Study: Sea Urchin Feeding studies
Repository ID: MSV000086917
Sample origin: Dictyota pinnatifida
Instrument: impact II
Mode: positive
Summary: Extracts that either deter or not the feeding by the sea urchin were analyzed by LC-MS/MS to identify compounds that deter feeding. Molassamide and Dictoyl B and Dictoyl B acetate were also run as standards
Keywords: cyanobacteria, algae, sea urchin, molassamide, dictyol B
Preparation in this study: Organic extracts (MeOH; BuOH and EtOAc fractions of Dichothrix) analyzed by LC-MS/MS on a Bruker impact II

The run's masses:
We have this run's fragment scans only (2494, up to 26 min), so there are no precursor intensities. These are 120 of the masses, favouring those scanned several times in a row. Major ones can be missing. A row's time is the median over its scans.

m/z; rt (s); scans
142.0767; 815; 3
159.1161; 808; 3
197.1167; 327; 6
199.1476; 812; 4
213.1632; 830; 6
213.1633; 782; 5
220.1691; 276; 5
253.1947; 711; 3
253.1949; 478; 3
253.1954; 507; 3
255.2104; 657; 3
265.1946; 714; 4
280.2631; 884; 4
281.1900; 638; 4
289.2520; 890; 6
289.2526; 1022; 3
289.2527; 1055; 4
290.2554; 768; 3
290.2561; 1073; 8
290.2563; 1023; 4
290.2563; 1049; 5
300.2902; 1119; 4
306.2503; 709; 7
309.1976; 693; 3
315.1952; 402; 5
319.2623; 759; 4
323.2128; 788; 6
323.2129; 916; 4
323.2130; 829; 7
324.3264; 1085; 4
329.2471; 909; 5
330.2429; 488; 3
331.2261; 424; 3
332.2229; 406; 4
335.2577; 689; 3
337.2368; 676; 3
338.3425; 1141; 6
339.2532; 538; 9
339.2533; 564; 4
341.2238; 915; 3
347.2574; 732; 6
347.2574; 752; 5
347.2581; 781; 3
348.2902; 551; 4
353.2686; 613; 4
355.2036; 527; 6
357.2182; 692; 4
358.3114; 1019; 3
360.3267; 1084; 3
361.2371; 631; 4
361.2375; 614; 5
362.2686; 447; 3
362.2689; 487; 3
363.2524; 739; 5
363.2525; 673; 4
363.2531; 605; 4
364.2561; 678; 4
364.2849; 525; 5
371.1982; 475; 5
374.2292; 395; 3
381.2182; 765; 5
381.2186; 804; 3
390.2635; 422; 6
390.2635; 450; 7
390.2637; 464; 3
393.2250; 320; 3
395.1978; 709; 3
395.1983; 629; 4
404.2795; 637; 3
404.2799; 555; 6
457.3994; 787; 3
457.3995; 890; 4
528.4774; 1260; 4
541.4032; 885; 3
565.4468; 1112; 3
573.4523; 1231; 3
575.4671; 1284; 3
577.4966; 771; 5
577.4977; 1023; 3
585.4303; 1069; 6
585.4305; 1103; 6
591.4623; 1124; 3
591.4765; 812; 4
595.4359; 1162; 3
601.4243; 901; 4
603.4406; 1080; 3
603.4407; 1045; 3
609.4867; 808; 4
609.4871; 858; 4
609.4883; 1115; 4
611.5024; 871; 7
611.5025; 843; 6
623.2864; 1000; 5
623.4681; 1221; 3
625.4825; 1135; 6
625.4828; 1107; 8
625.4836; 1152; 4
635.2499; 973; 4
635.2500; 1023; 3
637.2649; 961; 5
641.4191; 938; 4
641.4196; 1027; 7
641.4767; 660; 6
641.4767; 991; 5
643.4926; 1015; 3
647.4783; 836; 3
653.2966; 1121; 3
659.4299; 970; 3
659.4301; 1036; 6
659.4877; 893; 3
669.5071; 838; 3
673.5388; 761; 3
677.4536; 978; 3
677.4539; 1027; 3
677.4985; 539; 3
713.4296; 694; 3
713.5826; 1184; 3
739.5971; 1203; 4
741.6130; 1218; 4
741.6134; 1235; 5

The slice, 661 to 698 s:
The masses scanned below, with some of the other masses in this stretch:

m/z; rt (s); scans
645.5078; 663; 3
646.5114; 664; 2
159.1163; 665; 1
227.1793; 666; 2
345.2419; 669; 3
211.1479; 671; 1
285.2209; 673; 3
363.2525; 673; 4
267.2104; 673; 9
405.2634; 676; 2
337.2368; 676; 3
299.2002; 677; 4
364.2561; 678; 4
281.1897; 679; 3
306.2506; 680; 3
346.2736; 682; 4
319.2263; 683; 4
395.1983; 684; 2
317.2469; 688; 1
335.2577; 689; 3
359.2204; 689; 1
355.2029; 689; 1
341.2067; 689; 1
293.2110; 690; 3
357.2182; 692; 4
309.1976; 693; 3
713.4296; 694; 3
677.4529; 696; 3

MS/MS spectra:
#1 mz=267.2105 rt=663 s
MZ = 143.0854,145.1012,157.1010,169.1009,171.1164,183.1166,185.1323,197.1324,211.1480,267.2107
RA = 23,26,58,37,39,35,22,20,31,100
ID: Composition C20H27+; not identified further.

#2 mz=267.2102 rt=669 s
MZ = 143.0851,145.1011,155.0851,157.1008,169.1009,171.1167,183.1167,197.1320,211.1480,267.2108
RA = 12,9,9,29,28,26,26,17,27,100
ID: Composition C20H27+; not identified further.
Peaks:
- 155.0851 C12H11+
- 267.2108 C20H27+ (precursor)

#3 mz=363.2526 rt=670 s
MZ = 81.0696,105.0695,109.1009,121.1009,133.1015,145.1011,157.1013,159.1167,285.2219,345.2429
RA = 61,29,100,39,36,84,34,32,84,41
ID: Composition C22H35O4+; not identified further.
Peaks:
- 81.0696 C6H9+
- 105.0695 C8H9+
- 109.1009 C8H13+
- 285.2219 C20H29O+ (loss of C2H6O3)
- 345.2429 C22H33O3+ (loss of H2O)

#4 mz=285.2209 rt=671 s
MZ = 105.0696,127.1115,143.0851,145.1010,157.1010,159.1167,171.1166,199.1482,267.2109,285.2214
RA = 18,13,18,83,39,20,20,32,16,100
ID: Composition C20H29O+; not identified further.
Peaks:
- 105.0696 C8H9+
- 267.2109 C20H27+ (loss of H2O)
- 285.2214 C20H29O+ (precursor)

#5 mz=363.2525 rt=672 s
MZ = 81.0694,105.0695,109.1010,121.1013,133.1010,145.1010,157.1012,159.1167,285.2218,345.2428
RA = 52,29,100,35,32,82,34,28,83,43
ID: Composition C22H35O4+; not identified further.
Peaks:
- 81.0694 C6H9+
- 105.0695 C8H9+
- 109.1010 C8H13+
- 285.2218 C20H29O+ (loss of C2H6O3)
- 345.2428 C22H33O3+ (loss of H2O)

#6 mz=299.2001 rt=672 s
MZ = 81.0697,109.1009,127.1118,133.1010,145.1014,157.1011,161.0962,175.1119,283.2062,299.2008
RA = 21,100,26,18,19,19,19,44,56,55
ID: Composition C20H27O2+; not identified further.
Peaks:
- 81.0697 C6H9+
- 109.1009 C8H13+
- 161.0962 C11H13O+
- 175.1119 C12H15O+
- 299.2008 C20H27O2+ (precursor)

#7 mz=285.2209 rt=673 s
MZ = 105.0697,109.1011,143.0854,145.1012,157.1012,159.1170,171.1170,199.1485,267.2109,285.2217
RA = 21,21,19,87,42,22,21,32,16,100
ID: Composition C20H29O+; not identified further.
Peaks:
- 105.0697 C8H9+
- 109.1011 C8H13+
- 267.2109 C20H27+ (loss of H2O)
- 285.2217 C20H29O+ (precursor)

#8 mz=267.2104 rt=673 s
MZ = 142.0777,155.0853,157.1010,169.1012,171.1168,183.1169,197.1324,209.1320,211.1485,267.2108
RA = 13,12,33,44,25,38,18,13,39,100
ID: Composition C20H27+; not identified further.
Peaks:
- 142.0777 C11H10+•
- 155.0853 C12H11+
- 209.1320 C16H17+ (loss of C4H10)
- 267.2108 C20H27+ (precursor)

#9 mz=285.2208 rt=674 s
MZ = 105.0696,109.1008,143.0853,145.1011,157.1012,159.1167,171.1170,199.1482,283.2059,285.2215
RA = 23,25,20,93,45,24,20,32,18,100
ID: Composition C20H29O+; not identified further.
Peaks:
- 105.0696 C8H9+
- 109.1008 C8H13+
- 285.2215 C20H29O+ (precursor)

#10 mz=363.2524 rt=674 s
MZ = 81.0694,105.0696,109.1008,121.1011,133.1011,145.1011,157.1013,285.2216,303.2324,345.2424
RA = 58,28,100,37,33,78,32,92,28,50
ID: Composition C22H35O4+; not identified further.
Peaks:
- 81.0694 C6H9+
- 105.0696 C8H9+
- 109.1008 C8H13+
- 285.2216 C20H29O+ (loss of C2H6O3)
- 303.2324 C20H31O2+ (loss of C2H4O2)
- 345.2424 C22H33O3+ (loss of H2O)

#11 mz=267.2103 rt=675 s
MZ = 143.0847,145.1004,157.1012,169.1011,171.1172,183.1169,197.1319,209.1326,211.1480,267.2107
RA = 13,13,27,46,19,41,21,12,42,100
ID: Composition C20H27+; not identified further.
Peaks:
- 209.1326 C16H17+ (loss of C4H10)
- 267.2107 C20H27+ (precursor)

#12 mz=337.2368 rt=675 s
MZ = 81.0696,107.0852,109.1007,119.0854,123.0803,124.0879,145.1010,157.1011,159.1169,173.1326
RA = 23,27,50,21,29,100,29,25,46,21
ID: Composition C20H33O4+; not identified further.
Peaks:
- 81.0696 C6H9+
- 107.0852 C8H11+
- 109.1007 C8H13+
- 119.0854 C9H11+
- 123.0803 C8H11O+

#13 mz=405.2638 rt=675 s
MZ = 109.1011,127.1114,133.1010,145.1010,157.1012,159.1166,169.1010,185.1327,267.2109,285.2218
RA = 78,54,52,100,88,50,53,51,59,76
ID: C24H37O5+; most likely C24H36O5 as [M+H]+. No structure assigned.
Peaks:
- 109.1011 C8H13+
- 267.2109 C20H27+
- 285.2218 C20H29O+

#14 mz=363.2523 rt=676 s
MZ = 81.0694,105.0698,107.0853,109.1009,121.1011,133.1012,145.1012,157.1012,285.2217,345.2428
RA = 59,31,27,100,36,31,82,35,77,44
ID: Composition C22H35O4+; not identified further.
Peaks:
- 81.0694 C6H9+
- 105.0698 C8H9+
- 107.0853 C8H11+
- 109.1009 C8H13+
- 285.2217 C20H29O+ (loss of C2H6O3)
- 345.2428 C22H33O3+ (loss of H2O)

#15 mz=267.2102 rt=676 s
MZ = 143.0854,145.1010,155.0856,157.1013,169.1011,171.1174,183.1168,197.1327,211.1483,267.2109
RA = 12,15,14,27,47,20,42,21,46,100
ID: Composition C20H27+; not identified further.
Peaks:
- 155.0856 C12H11+
- 267.2109 C20H27+ (precursor)

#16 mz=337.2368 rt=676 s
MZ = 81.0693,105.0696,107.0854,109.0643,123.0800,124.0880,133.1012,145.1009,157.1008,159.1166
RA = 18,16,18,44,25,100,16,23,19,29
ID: Composition C20H33O4+; not identified further.
Peaks:
- 81.0693 C6H9+
- 105.0696 C8H9+
- 107.0854 C8H11+
- 109.0643 C7H9O+
- 123.0800 C8H11O+

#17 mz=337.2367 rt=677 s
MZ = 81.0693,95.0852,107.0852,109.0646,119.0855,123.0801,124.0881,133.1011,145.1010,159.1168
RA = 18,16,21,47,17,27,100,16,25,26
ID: Composition C20H33O4+; not identified further.
Peaks:
- 81.0693 C6H9+
- 95.0852 C7H11+
- 107.0852 C8H11+
- 109.0646 C7H9O+
- 119.0855 C9H11+
- 123.0801 C8H11O+

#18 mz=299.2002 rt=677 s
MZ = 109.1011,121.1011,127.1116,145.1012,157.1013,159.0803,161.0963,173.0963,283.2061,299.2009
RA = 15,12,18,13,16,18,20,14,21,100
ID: Composition C20H27O2+; not identified further.
Peaks:
- 109.1011 C8H13+
- 159.0803 C11H11O+
- 161.0963 C11H13O+
- 173.0963 C12H13O+
- 299.2009 C20H27O2+ (precursor)

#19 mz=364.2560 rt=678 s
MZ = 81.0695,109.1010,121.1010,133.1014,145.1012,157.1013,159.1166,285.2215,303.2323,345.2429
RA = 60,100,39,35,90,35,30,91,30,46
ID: Best ion formula, uncertain: C22H35O4+. The selected precursor is its M+1 isotope peak.

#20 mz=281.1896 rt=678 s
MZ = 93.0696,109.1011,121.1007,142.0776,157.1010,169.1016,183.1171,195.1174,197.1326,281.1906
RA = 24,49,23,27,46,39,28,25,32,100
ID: Composition C20H25O+; not identified further.
Peaks:
- 93.0696 C7H9+
- 109.1011 C8H13+
- 142.0776 C11H10+•
- 281.1906 C20H25O+ (precursor)

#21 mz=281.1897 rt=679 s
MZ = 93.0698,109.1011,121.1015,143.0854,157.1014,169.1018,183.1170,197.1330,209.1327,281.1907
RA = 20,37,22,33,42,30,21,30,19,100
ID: Composition C20H25O+; not identified further.
Peaks:
- 93.0698 C7H9+
- 109.1011 C8H13+
- 209.1327 C16H17+ (loss of C4H8O)
- 281.1907 C20H25O+ (precursor)

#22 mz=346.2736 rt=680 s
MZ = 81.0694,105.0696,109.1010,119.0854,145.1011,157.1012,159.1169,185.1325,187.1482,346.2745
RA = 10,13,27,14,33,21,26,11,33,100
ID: Composition C22H36NO2+; not identified further.
Peaks:
- 81.0694 C6H9+
- 105.0696 C8H9+
- 109.1010 C8H13+
- 119.0854 C9H11+
- 346.2745 C22H36NO2+ (precursor)

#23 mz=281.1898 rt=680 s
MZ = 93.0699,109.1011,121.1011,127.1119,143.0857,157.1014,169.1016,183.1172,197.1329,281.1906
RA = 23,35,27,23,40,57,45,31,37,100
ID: Composition C20H25O+; not identified further.
Peaks:
- 93.0699 C7H9+
- 109.1011 C8H13+
- 281.1906 C20H25O+ (precursor)

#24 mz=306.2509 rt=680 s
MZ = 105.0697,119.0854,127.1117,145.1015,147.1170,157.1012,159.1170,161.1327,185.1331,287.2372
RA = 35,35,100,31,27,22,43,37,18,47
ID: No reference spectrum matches. Formula: undetermined. Small ions: 105.0697 C8H9+.

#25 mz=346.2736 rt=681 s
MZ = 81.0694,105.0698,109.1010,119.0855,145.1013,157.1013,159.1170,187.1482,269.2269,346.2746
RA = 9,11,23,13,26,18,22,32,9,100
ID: Composition C22H36NO2+; not identified further.
Peaks:
- 81.0694 C6H9+
- 105.0698 C8H9+
- 109.1010 C8H13+
- 119.0855 C9H11+
- 269.2269 C20H29+ (loss of C2H7NO2)
- 346.2746 C22H36NO2+ (precursor)

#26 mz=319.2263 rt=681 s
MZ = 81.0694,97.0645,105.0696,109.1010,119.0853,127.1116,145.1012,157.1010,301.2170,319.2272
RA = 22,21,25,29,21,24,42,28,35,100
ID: Composition C20H31O3+; not identified further.
Peaks:
- 81.0694 C6H9+
- 97.0645 C6H9O+
- 105.0696 C8H9+
- 109.1010 C8H13+
- 119.0853 C9H11+
- 319.2272 C20H31O3+ (precursor)

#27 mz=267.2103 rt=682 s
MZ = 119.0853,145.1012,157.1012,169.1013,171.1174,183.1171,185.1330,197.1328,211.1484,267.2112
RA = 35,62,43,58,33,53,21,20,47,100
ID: Composition C20H27+; not identified further.
Peaks:
- 119.0853 C9H11+
- 267.2112 C20H27+ (precursor)

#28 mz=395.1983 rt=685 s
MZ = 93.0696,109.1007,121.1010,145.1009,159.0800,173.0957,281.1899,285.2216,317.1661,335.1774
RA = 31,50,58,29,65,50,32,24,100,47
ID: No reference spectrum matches. Ranked ion formulas (unconfirmed): C21H32O5P+, score 0.19; C20H31N2O4S+, score 0.09. Mass differences fit C2H4O2 to 335.1774. Small ions: 109.1007 C8H13+, 93.0696 C7H9+.

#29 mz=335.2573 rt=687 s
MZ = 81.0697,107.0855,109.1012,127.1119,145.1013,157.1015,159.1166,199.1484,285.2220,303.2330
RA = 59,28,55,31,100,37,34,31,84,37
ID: Composition C21H35O3+; not identified further.
Peaks:
- 81.0697 C6H9+
- 107.0855 C8H11+
- 109.1012 C8H13+
- 285.2220 C20H29O+

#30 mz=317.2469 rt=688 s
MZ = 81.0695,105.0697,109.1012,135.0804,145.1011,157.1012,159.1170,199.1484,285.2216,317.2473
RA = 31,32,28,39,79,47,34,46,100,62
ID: Composition C21H33O2+; not identified further.
Peaks:
- 81.0695 C6H9+
- 105.0697 C8H9+
- 109.1012 C8H13+
- 135.0804 C9H11O+
- 285.2216 C20H29O+ (loss of CH4O)
- 317.2473 C21H33O2+ (precursor)

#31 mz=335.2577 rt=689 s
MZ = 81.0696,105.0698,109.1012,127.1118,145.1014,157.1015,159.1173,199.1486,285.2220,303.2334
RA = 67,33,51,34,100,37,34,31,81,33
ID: Composition C21H35O3+; not identified further.
Peaks:
- 81.0696 C6H9+
- 105.0698 C8H9+
- 109.1012 C8H13+

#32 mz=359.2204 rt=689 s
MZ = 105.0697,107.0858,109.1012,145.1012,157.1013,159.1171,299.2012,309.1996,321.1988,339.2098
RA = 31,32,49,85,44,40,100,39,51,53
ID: Composition C22H31O4+; not identified further.
Peaks:
- 105.0697 C8H9+
- 107.0858 C8H11+
- 109.1012 C8H13+
- 299.2012 C20H27O2+ (loss of C2H4O2)

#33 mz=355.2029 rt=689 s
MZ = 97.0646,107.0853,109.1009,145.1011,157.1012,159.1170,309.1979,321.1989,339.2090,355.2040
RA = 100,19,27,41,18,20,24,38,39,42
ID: Composition C21H32KO2+; not identified further. Another ion of the same compound would help confirm this.
Peaks:
- 97.0646 C6H9O+
- 107.0853 C8H11+
- 109.1009 C8H13+
- 309.1979 C20H30K+ (loss of CH2O2)
- 355.2040 C21H32KO2+ (precursor)

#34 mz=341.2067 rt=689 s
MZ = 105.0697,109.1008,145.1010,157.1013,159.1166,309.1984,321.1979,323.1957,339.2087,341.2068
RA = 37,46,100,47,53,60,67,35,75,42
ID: Best ion formula, uncertain: C20H30NaO3+. Another ion of the same compound would help confirm this.
Peaks:
- 105.0697 C8H9+
- 109.1008 C8H13+
- 341.2068 C20H30NaO3+ (precursor)

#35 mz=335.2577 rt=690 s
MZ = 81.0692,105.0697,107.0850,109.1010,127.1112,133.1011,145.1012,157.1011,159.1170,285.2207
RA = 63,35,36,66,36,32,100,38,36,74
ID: Composition C21H35O3+; not identified further.
Peaks:
- 81.0692 C6H9+
- 105.0697 C8H9+
- 107.0850 C8H11+
- 109.1010 C8H13+
- 285.2207 C20H29O+

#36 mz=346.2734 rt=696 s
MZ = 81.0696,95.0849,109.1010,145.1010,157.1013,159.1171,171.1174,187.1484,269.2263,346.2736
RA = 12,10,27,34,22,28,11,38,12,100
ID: Composition C22H36NO2+; not identified further.
Peaks:
- 81.0696 C6H9+
- 95.0849 C7H11+
- 109.1010 C8H13+
- 269.2263 C20H29+ (loss of C2H7NO2)
- 346.2736 C22H36NO2+ (precursor)

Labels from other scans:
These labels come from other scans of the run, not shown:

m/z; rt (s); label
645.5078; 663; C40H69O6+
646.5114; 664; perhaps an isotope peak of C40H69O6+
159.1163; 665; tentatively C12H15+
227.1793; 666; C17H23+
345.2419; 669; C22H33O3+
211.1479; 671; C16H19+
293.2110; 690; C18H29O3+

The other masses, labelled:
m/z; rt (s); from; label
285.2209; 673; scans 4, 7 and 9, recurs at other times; C20H29O+ (perhaps background, or a peak's tail)
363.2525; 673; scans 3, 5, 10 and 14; C22H35O4+
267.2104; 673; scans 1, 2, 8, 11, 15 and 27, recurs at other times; C20H27+ (perhaps background, or a peak's tail)
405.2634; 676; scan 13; probably C24H36O5 [M+H]+
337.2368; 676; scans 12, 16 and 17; C20H33O4+
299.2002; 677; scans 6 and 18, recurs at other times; C20H27O2+ (perhaps background, or a peak's tail)
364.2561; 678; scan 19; perhaps an isotope peak of C22H35O4+
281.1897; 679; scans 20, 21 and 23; C20H25O+
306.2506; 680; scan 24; not assigned
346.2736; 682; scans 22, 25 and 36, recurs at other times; C22H36NO2+ (perhaps background, or a peak's tail)
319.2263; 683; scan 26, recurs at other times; C20H31O3+ (perhaps background, or a peak's tail)
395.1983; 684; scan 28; not assigned
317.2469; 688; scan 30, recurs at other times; C21H33O2+ (perhaps background, or a peak's tail)
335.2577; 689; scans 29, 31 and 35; C21H35O3+
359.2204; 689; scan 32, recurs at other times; C22H31O4+ (perhaps background, or a peak's tail)
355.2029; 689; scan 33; probably C21H32KO2+
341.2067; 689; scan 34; tentatively C20H30NaO3+
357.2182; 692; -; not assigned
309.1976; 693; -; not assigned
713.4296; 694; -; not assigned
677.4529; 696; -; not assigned